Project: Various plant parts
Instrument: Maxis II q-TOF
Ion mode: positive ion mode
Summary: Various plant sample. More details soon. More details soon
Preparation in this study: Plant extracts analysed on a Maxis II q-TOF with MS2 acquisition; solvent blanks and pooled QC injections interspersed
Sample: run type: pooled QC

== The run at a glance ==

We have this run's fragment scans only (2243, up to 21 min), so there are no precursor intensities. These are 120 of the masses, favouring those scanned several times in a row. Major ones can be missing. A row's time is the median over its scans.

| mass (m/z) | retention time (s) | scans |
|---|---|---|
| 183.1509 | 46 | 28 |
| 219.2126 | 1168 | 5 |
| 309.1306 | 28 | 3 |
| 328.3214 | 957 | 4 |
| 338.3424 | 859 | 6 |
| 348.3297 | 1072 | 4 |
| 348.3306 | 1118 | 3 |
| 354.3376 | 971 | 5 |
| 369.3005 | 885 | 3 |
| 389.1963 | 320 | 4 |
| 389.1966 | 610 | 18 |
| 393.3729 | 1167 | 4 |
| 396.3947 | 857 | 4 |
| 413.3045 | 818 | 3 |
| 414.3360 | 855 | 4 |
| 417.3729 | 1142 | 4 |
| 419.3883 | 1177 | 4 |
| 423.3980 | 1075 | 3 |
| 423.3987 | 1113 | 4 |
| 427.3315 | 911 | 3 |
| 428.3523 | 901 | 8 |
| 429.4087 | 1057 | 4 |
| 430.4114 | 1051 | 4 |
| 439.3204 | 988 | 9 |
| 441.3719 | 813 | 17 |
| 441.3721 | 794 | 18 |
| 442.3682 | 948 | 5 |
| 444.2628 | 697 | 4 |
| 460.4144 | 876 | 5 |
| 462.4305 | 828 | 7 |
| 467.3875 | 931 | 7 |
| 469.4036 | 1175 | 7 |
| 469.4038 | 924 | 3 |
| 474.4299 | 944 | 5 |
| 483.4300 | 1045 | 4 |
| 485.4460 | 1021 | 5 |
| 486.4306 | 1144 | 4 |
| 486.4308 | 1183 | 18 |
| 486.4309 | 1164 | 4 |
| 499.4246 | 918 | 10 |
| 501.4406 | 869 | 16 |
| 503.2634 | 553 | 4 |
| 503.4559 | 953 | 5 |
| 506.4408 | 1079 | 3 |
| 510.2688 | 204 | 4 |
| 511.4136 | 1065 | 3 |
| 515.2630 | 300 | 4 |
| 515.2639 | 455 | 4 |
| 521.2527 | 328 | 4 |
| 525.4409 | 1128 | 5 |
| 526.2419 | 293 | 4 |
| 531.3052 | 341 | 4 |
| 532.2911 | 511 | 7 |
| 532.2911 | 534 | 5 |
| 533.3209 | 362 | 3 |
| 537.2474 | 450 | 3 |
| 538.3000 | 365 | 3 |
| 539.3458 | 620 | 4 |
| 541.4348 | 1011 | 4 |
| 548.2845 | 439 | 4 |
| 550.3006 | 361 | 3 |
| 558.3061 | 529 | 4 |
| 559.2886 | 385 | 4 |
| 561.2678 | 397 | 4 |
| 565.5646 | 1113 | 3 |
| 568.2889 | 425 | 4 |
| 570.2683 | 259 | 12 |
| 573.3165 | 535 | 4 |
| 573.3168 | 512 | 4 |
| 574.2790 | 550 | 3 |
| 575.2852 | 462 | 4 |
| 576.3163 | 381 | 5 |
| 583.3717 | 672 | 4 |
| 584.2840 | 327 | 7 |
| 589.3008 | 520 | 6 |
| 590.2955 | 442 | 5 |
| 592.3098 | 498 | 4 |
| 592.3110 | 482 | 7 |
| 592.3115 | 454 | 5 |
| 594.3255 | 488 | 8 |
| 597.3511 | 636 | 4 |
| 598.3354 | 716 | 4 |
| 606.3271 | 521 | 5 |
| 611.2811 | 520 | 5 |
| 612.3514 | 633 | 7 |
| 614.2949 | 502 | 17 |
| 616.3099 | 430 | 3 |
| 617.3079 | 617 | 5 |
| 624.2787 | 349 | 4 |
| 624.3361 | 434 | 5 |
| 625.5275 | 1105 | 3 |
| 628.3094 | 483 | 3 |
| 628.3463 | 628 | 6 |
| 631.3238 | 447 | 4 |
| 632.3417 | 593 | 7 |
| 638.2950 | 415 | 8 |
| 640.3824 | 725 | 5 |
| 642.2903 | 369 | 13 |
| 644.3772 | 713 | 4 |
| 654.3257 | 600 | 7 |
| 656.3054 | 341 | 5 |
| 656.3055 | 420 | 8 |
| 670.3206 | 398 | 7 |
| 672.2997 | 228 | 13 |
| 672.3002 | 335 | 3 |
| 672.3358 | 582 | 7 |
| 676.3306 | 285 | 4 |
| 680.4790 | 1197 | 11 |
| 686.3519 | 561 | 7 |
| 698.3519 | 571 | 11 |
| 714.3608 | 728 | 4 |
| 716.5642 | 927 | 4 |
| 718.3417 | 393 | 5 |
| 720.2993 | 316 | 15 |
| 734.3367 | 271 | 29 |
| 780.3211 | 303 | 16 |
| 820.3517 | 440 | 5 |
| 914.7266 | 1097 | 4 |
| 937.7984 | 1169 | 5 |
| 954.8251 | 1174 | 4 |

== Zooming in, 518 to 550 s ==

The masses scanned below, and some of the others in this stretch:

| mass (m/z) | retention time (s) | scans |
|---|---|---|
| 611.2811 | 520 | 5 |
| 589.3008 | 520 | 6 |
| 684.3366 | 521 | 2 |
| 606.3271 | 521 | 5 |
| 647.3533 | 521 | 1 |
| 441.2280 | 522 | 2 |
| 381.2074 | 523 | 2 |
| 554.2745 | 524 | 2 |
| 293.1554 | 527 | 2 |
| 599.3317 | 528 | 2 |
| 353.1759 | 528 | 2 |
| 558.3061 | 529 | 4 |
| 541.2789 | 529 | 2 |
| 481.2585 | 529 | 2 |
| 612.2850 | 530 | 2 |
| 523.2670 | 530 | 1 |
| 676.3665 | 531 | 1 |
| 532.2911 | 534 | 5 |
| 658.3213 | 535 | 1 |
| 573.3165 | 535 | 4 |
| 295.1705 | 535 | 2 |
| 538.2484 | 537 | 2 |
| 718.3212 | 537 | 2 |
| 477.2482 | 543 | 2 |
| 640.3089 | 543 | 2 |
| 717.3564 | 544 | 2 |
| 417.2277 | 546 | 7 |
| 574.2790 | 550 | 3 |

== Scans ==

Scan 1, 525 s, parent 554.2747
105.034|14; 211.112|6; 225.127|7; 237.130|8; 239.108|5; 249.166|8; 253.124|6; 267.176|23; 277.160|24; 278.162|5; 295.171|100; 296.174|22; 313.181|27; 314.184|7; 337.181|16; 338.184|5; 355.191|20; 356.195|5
Likely formula C31H36O8 ([M+NH4]+, ion C31H40NO8+). Confidence 0.82. Class: Prenol lipids.
Peak assignments:
105.034 C7H5O+
211.112 C15H15O+
225.127 C16H17O+
239.108 C16H15O2+
249.166 C19H21+
253.124 C17H17O2+
267.176 C19H23O+
277.160 C20H21O+
295.171 C20H23O2+
313.181 C20H25O3+
337.181 C22H25O3+
355.191 C22H27O4+ (loss of C9H13NO4)

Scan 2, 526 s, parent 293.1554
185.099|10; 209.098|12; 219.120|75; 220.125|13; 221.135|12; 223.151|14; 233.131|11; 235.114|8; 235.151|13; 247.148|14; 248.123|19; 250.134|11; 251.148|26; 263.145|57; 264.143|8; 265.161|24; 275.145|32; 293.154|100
The ion is C20H21O2+.

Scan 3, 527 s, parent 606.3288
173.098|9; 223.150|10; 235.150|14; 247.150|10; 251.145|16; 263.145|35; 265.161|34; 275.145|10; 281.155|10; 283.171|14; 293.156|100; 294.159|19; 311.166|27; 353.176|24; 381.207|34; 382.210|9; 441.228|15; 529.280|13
The ion is C32H48NO10+. Confidence 0.99.
Peak assignments:
223.150 C17H19+
247.150 C19H19+
251.145 C18H19O+
275.145 C20H19O+
281.155 C19H21O2+
283.171 C19H23O2+
441.228 C26H33O6+ (loss of C6H15NO4)
529.280 C30H41O8+ (loss of C2H7NO2)

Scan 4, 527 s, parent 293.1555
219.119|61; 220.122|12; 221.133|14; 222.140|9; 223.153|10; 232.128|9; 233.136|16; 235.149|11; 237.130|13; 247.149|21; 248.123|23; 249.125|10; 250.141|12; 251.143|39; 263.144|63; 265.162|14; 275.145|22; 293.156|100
The ion is C20H21O2+. Confidence 0.91.
Peak assignments:
219.119 C17H15+ (loss of C3H6O2)
221.133 C17H17+ (loss of C3H4O2)
235.149 C18H19+ (loss of C2H2O2)
237.130 C17H17O+ (loss of C3H4O)
247.149 C19H19+ (loss of CH2O2)
251.143 C18H19O+ (loss of C2H2O)
263.144 C19H19O+ (loss of CH2O)
275.145 C20H19O+ (loss of H2O)
293.156 C20H21O2+ precursor

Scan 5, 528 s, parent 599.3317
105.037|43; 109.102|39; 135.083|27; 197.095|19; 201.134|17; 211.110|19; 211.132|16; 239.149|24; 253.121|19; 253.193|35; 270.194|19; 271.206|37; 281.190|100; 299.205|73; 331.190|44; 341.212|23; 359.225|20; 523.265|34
Tentative composition C33H47N2O8+. Another ion of the same compound would help confirm this. Confidence 0.87.
Peak assignments:
109.102 C8H13+
197.095 C14H13O+
211.110 C15H15O+
211.132 C12H19O3+
239.149 C10H23O6+
253.121 C17H17O2+
271.206 C19H27O+
281.190 C20H25O+
331.190 C20H27O4+
523.265 C31H39O7+ (loss of C2H8N2O)

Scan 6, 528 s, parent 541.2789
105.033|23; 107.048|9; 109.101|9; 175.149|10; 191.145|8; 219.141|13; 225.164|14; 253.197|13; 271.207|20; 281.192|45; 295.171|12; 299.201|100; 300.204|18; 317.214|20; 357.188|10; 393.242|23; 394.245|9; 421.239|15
Likely formula C31H40O8 ([M+H]+, ion C31H41O8+). Confidence 0.84.
Peak assignments:
105.033 C7H5O+
107.048 C7H7O+
109.101 C8H13+
175.149 C13H19+
191.145 C13H19O+
225.164 C17H21+
253.197 C19H25+
271.207 C19H27O+
295.171 C20H23O2+
299.201 C20H27O2+
317.214 C20H29O3+
357.188 C18H29O7+ (loss of C13H12O)
393.242 C26H33O3+ (loss of C5H8O5)
421.239 C27H33O4+ (loss of C4H8O4)

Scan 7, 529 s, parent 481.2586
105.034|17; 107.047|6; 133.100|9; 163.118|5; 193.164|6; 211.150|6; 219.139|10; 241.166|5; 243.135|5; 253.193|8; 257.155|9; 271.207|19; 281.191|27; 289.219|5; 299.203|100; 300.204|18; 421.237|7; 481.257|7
The ion is C29H37O6+. Confidence 1.00.
Peak assignments:
105.034 C7H5O+
107.047 C7H7O+
133.100 C10H13+
211.150 C16H19+
219.139 C14H19O2+
243.135 C16H19O2+
253.193 C19H25+
257.155 C17H21O2+
271.207 C19H27O+
281.191 C20H25O+
289.219 C19H29O2+ (loss of C10H8O4)
299.203 C20H27O2+ (loss of C9H10O4)
421.237 C27H33O4+ (loss of C2H4O2)
481.257 C29H37O6+ precursor

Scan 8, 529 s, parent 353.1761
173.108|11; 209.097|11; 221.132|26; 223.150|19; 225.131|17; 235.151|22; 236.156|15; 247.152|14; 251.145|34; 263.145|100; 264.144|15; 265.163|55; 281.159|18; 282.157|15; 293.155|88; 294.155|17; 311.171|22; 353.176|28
The ion is C22H25O4+. Confidence 0.99.
Peak assignments:
209.097 C15H13O+ (loss of C7H12O3)
221.132 C17H17+ (loss of C5H8O4)
223.150 C17H19+ (loss of C5H6O4)
251.145 C18H19O+ (loss of C4H6O3)
263.145 C19H19O+ (loss of C3H6O3)
293.155 C20H21O2+ (loss of C2H4O2)
353.176 C22H25O4+ precursor

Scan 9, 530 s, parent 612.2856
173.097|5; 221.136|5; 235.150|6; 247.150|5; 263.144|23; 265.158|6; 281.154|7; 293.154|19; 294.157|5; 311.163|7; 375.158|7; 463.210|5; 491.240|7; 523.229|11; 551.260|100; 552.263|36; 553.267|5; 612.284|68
Likely formula C32H44O10 ([M+Na]+, ion C32H44NaO10+). The selected precursor is its M+1 isotope peak. Confidence 0.91.

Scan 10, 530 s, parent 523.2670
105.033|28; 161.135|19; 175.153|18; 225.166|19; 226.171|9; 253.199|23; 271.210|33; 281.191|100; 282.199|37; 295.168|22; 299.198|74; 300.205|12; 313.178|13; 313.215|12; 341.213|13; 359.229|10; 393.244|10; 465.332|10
Elutes with scan 6, and together they fit one molecule, C31H40O8, as [M+H]+ there and [M+H-H2O]+ here. So this ion is probably C31H39O7+.
Peak assignments:
105.033 C7H5O+
225.166 C17H21+
281.191 C20H25O+
295.168 C20H23O2+
299.198 C20H27O2+
313.178 C20H25O3+
313.215 C21H29O2+
341.213 C22H29O3+ (loss of C9H10O4)
393.244 C26H33O3+ (loss of C5H6O4)

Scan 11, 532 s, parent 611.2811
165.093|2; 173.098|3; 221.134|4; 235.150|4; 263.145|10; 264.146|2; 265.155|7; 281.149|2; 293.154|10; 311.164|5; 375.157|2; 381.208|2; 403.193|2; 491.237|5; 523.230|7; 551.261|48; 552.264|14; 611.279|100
Likely formula C32H44O10 ([M+Na]+, ion C32H44NaO10+). Confidence 0.97.
Peak assignments:
221.134 C17H17+
235.150 C18H19+
263.145 C19H19O+
265.155 C17H22NaO+
281.149 C17H22NaO2+
293.154 C20H21O2+
375.157 C22H24NaO4+
551.261 C30H40NaO8+ (loss of C2H4O2)
611.279 C32H44NaO10+ precursor

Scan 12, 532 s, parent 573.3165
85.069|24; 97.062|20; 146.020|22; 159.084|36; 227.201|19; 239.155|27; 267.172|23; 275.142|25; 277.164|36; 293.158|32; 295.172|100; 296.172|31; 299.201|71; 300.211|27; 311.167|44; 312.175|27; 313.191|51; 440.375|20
Tentative composition C31H45N2O8+. Another ion of the same compound would help confirm this. Confidence 0.66.
Peak assignments:
227.201 C14H27O2+
239.155 C16H19N2+
275.142 C20H19O+
277.164 C13H25O6+
293.158 C13H25O7+
296.172 C12H26NO7+
299.201 C20H27O2+
311.167 C13H27O8+
312.175 C23H22N+

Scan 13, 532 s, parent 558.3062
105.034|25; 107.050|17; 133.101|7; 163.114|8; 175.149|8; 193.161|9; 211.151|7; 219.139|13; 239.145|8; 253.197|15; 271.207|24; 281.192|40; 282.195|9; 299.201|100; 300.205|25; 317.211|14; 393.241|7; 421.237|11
Appears at about the same time as scan 6, and together they fit one molecule, C31H40O8, as [M+H]+ there and [M+NH4]+ here. That would make the ion C31H44NO8+.
Peak assignments:
105.034 C7H5O+
107.050 C7H7O+
133.101 C10H13+
175.149 C13H19+
219.139 C14H19O2+
239.145 C17H19O+
253.197 C19H25+
271.207 C19H27O+
299.201 C20H27O2+
317.211 C20H29O3+
393.241 C26H33O3+ (loss of C5H11NO5)
421.237 C27H33O4+ (loss of C4H11NO4)

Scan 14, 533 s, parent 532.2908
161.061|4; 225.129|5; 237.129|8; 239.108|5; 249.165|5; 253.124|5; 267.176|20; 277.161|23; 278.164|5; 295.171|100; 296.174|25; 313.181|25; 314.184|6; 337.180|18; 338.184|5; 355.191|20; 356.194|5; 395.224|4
Likely formula C29H38O8 ([M+NH4]+, ion C29H42NO8+). Confidence 0.87. Class: Prenol lipids. A better scan would help confirm this.
Peak assignments:
161.061 C10H9O2+
225.129 C16H17O+
237.129 C17H17O+
239.108 C16H15O2+
249.165 C19H21+
253.124 C17H17O2+
267.176 C19H23O+
277.161 C20H21O+
313.181 C20H25O3+
337.180 C22H25O3+ (loss of C7H17NO5)
355.191 C22H27O4+ (loss of C7H15NO4)

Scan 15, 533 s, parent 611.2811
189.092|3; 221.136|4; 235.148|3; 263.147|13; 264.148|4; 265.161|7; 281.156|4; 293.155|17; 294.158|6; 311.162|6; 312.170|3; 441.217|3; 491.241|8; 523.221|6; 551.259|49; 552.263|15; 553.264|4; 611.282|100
Likely formula C32H44O10 ([M+Na]+, ion C32H44NaO10+). Confidence 0.95.
Peak assignments:
189.092 C12H13O2+
221.136 C10H21O5+
263.147 C12H23O6+
281.156 C19H21O2+
293.155 C20H21O2+
551.259 C30H40NaO8+ (loss of C2H4O2)
611.282 C32H44NaO10+ precursor

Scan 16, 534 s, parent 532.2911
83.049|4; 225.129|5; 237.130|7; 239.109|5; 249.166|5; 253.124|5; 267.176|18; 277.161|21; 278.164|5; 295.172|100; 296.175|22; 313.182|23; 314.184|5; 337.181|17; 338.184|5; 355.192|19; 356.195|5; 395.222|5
Likely formula C29H38O8 ([M+NH4]+, ion C29H42NO8+). Confidence 0.87. Class: Prenol lipids. A better scan would help confirm this.
Peak assignments:
83.049 C5H7O+
225.129 C16H17O+
237.130 C17H17O+
239.109 C16H15O2+
249.166 C19H21+
253.124 C17H17O2+
267.176 C19H23O+
277.161 C20H21O+
355.192 C22H27O4+ (loss of C7H15NO4)
395.222 C25H31O4+ (loss of C4H11NO4)

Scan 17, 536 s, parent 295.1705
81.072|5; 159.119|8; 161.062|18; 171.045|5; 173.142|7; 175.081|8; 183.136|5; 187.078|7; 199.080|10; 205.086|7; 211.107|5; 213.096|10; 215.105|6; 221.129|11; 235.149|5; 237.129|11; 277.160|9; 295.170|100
The ion is C20H23O2+. A better scan would help confirm this.

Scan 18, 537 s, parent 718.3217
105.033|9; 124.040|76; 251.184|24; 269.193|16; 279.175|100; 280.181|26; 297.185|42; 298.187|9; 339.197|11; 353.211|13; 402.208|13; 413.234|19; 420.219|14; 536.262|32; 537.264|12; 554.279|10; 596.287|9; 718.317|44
Likely formula C40H47NO11 ([M+H]+, ion C40H48NO11+). Confidence 0.84.
Peak assignments:
105.033 C7H5O+
124.040 C6H6NO2+
251.184 C12H27O5+
279.175 C20H23O+
297.185 C20H25O2+
339.197 C22H27O3+
353.211 C23H29O3+
596.287 C33H42NO9+ (loss of C7H6O2)
718.317 C40H48NO11+ precursor

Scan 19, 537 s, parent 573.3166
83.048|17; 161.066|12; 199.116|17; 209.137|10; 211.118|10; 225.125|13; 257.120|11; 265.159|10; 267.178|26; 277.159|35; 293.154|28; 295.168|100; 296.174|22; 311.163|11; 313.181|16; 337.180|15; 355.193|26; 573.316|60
The ion is C31H45N2O8+. Another ion of the same compound would help confirm this. Confidence 0.90.
Peak assignments:
83.048 C5H7O+
209.137 C9H21O5+
211.118 C8H19O6+
265.159 C19H21O+
267.178 C12H27O6+
277.159 C20H21O+
293.154 C20H21O2+
313.181 C20H25O3+
337.180 C22H25O3+
355.193 C22H27O4+
573.316 C31H45N2O8+ precursor

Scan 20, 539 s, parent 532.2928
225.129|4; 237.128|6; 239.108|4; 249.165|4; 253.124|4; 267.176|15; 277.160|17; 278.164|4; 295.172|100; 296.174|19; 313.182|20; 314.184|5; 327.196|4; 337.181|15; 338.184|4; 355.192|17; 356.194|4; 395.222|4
Likely formula C29H38O8 ([M+NH4]+, ion C29H42NO8+). Confidence 0.93. Class: Prenol lipids.
Peak assignments:
237.128 C17H17O+
249.165 C19H21+
253.124 C17H17O2+
267.176 C19H23O+
277.160 C20H21O+
295.172 C13H27O7+
327.196 C21H27O3+
355.192 C22H27O4+ (loss of C7H15NO4)
395.222 C25H31O4+ (loss of C4H11NO4)

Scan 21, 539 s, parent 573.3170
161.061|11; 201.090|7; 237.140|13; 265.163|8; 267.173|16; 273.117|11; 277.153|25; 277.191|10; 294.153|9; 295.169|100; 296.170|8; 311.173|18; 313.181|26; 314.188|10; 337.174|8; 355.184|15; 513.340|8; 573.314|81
Tentative composition C31H45N2O8+. Another ion of the same compound would help confirm this. Confidence 0.89.
Peak assignments:
201.090 C13H13O2+
237.140 C16H17N2+
265.163 C12H25O6+
267.173 C19H23O+
277.153 C15H21N2O3+
277.191 C16H25N2O2+
294.153 C12H24NO7+
295.169 C20H23O2+
311.173 C19H23N2O2+
313.181 C20H25O3+
314.188 C23H24N+
337.174 C17H25N2O5+
355.184 C17H27N2O6+
573.314 C31H45N2O8+ precursor

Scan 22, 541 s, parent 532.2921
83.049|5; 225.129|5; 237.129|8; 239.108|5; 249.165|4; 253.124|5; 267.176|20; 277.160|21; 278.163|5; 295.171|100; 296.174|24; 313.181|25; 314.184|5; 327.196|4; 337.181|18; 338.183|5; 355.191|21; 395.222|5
Likely formula C29H38O8 ([M+NH4]+, ion C29H42NO8+). Confidence 0.87. Class: Prenol lipids. A better scan would help confirm this.
Peak assignments:
83.049 C5H7O+
225.129 C16H17O+
237.129 C17H17O+
239.108 C16H15O2+
249.165 C19H21+
253.124 C17H17O2+
267.176 C19H23O+
277.160 C20H21O+
313.181 C20H25O3+
327.196 C21H27O3+
355.191 C22H27O4+ (loss of C7H15NO4)
395.222 C25H31O4+ (loss of C4H11NO4)

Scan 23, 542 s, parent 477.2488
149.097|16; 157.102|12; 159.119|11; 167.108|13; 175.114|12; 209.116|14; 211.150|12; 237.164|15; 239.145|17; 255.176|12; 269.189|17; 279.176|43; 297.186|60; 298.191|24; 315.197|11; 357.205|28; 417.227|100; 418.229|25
Likely formula C26H36O8 ([M+H]+, ion C26H37O8+). Confidence 0.99. Class: Prenol lipids.
Peak assignments:
149.097 C10H13O+
157.102 C12H13+
167.108 C10H15O2+
209.116 C12H17O3+
211.150 C16H19+
237.164 C18H21+
239.145 C17H19O+
255.176 C18H23O+
269.189 C19H25O+
279.176 C20H23O+ (loss of C6H14O7)
297.186 C20H25O2+ (loss of C6H12O6)
315.197 C20H27O3+ (loss of C6H10O5)
357.205 C22H29O4+ (loss of C4H8O4)
417.227 C24H33O6+ (loss of C2H4O2)

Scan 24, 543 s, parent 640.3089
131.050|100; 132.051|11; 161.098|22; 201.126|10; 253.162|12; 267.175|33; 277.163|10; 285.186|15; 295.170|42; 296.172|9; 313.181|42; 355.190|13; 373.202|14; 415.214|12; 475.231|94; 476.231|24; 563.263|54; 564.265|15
The ion is C35H46NO10+. Confidence 0.99.
Peak assignments:
131.050 C9H7O+
161.098 C11H13O+
201.126 C14H17O+
253.162 C11H25O6+
267.175 C19H23O+
277.163 C13H25O6+
285.186 C19H25O2+
295.170 C20H23O2+
313.181 C20H25O3+
355.190 C22H27O4+
476.231 C25H34NO8+ (loss of C10H12O2)
563.263 C33H39O8+ (loss of C2H7NO2)

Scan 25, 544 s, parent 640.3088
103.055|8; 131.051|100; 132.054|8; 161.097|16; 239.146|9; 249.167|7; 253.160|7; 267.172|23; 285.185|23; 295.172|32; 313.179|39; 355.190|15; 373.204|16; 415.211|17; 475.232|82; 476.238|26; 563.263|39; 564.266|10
Likely formula C35H42O10 ([M+NH4]+, ion C35H46NO10+). Confidence 0.98.
Peak assignments:
103.055 C8H7+
131.051 C9H7O+
161.097 C11H13O+
239.146 C10H23O6+
249.167 C12H25O5+
253.160 C18H21O+
267.172 C19H23O+
285.185 C19H25O2+
313.179 C20H25O3+
355.190 C22H27O4+
415.211 C24H31O6+
475.232 C26H35O8+ (loss of C9H11NO2)
563.263 C33H39O8+ (loss of C2H7NO2)

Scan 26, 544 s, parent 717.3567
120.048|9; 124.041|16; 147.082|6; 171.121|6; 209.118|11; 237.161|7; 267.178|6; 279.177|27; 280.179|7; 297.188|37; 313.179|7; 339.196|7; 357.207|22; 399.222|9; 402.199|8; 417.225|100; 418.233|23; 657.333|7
No formula scored well. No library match.

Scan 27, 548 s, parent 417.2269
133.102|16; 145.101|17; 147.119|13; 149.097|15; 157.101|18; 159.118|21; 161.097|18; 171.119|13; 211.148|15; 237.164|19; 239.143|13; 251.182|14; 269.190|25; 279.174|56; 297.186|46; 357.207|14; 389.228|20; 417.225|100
The ion is C24H33O6+. Confidence 0.99.
Peak assignments:
133.102 C10H13+
145.101 C11H13+
149.097 C10H13O+
157.101 C12H13+
159.118 C12H15+
161.097 C11H13O+
211.148 C16H19+
237.164 C18H21+ (loss of C6H12O6)
239.143 C17H19O+ (loss of C7H14O5)
251.182 C19H23+ (loss of C5H10O6)
269.190 C19H25O+ (loss of C5H8O5)
279.174 C20H23O+ (loss of C4H10O5)
297.186 C20H25O2+ (loss of C4H8O4)
357.207 C22H29O4+ (loss of C2H4O2)
389.228 C23H33O5+ (loss of CO)
417.225 C24H33O6+ precursor

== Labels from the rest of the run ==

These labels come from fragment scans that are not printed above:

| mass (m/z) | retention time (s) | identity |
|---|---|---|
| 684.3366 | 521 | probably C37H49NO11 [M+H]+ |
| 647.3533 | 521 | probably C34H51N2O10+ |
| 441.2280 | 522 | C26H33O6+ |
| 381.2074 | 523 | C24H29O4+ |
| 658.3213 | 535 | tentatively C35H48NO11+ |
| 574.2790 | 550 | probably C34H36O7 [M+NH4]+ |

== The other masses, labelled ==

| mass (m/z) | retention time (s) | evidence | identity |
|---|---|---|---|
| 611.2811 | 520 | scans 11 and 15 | probably C32H44O10 [M+Na]+ |
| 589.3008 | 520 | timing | probably [M+H]+ of the molecule that gives 611.2811 (C32H44O10) |
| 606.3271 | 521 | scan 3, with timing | probably [M+NH4]+ of the molecule that gives 611.2811 (C32H44O10) |
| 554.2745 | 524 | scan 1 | probably C31H36O8 [M+NH4]+ |
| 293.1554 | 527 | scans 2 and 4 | probably C20H21O2+ |
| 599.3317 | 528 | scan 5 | tentatively C33H47N2O8+ |
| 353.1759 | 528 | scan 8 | C22H25O4+ |
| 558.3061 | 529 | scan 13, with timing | probably [M+NH4]+ of the molecule that gives 541.2789 (C31H40O8) |
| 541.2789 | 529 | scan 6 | probably C31H40O8 [M+H]+ |
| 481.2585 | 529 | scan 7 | C29H37O6+ |
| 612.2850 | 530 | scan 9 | perhaps an isotope peak of C32H44NaO10+ |
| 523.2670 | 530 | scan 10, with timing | probably [M+H-H2O]+ of the molecule that gives 541.2789 (C31H40O8) |
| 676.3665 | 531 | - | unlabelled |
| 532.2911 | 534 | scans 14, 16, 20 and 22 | probably C29H38O8 [M+NH4]+ |
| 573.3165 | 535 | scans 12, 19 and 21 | tentatively C31H45N2O8+ |
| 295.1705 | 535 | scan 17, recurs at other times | probably C20H23O2+ (perhaps background, or a peak's tail) |
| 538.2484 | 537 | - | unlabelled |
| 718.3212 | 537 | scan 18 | probably C40H47NO11 [M+H]+ |
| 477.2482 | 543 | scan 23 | probably C26H36O8 [M+H]+ |
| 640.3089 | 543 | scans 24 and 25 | probably C35H42O10 [M+NH4]+ |
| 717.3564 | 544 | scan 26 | unlabelled |
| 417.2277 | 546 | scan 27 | C24H33O6+ |

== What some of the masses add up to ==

- At 520 s, 3 masses probably come from one molecule, C32H44O10: 611.2811 [M+Na]+, 589.3008 [M+H]+ and 606.3271 [M+NH4]+.
- At 529 s, 3 masses probably come from one molecule, C31H40O8: 541.2789 [M+H]+, 558.3061 [M+NH4]+ and 523.2670 [M+H-H2O]+.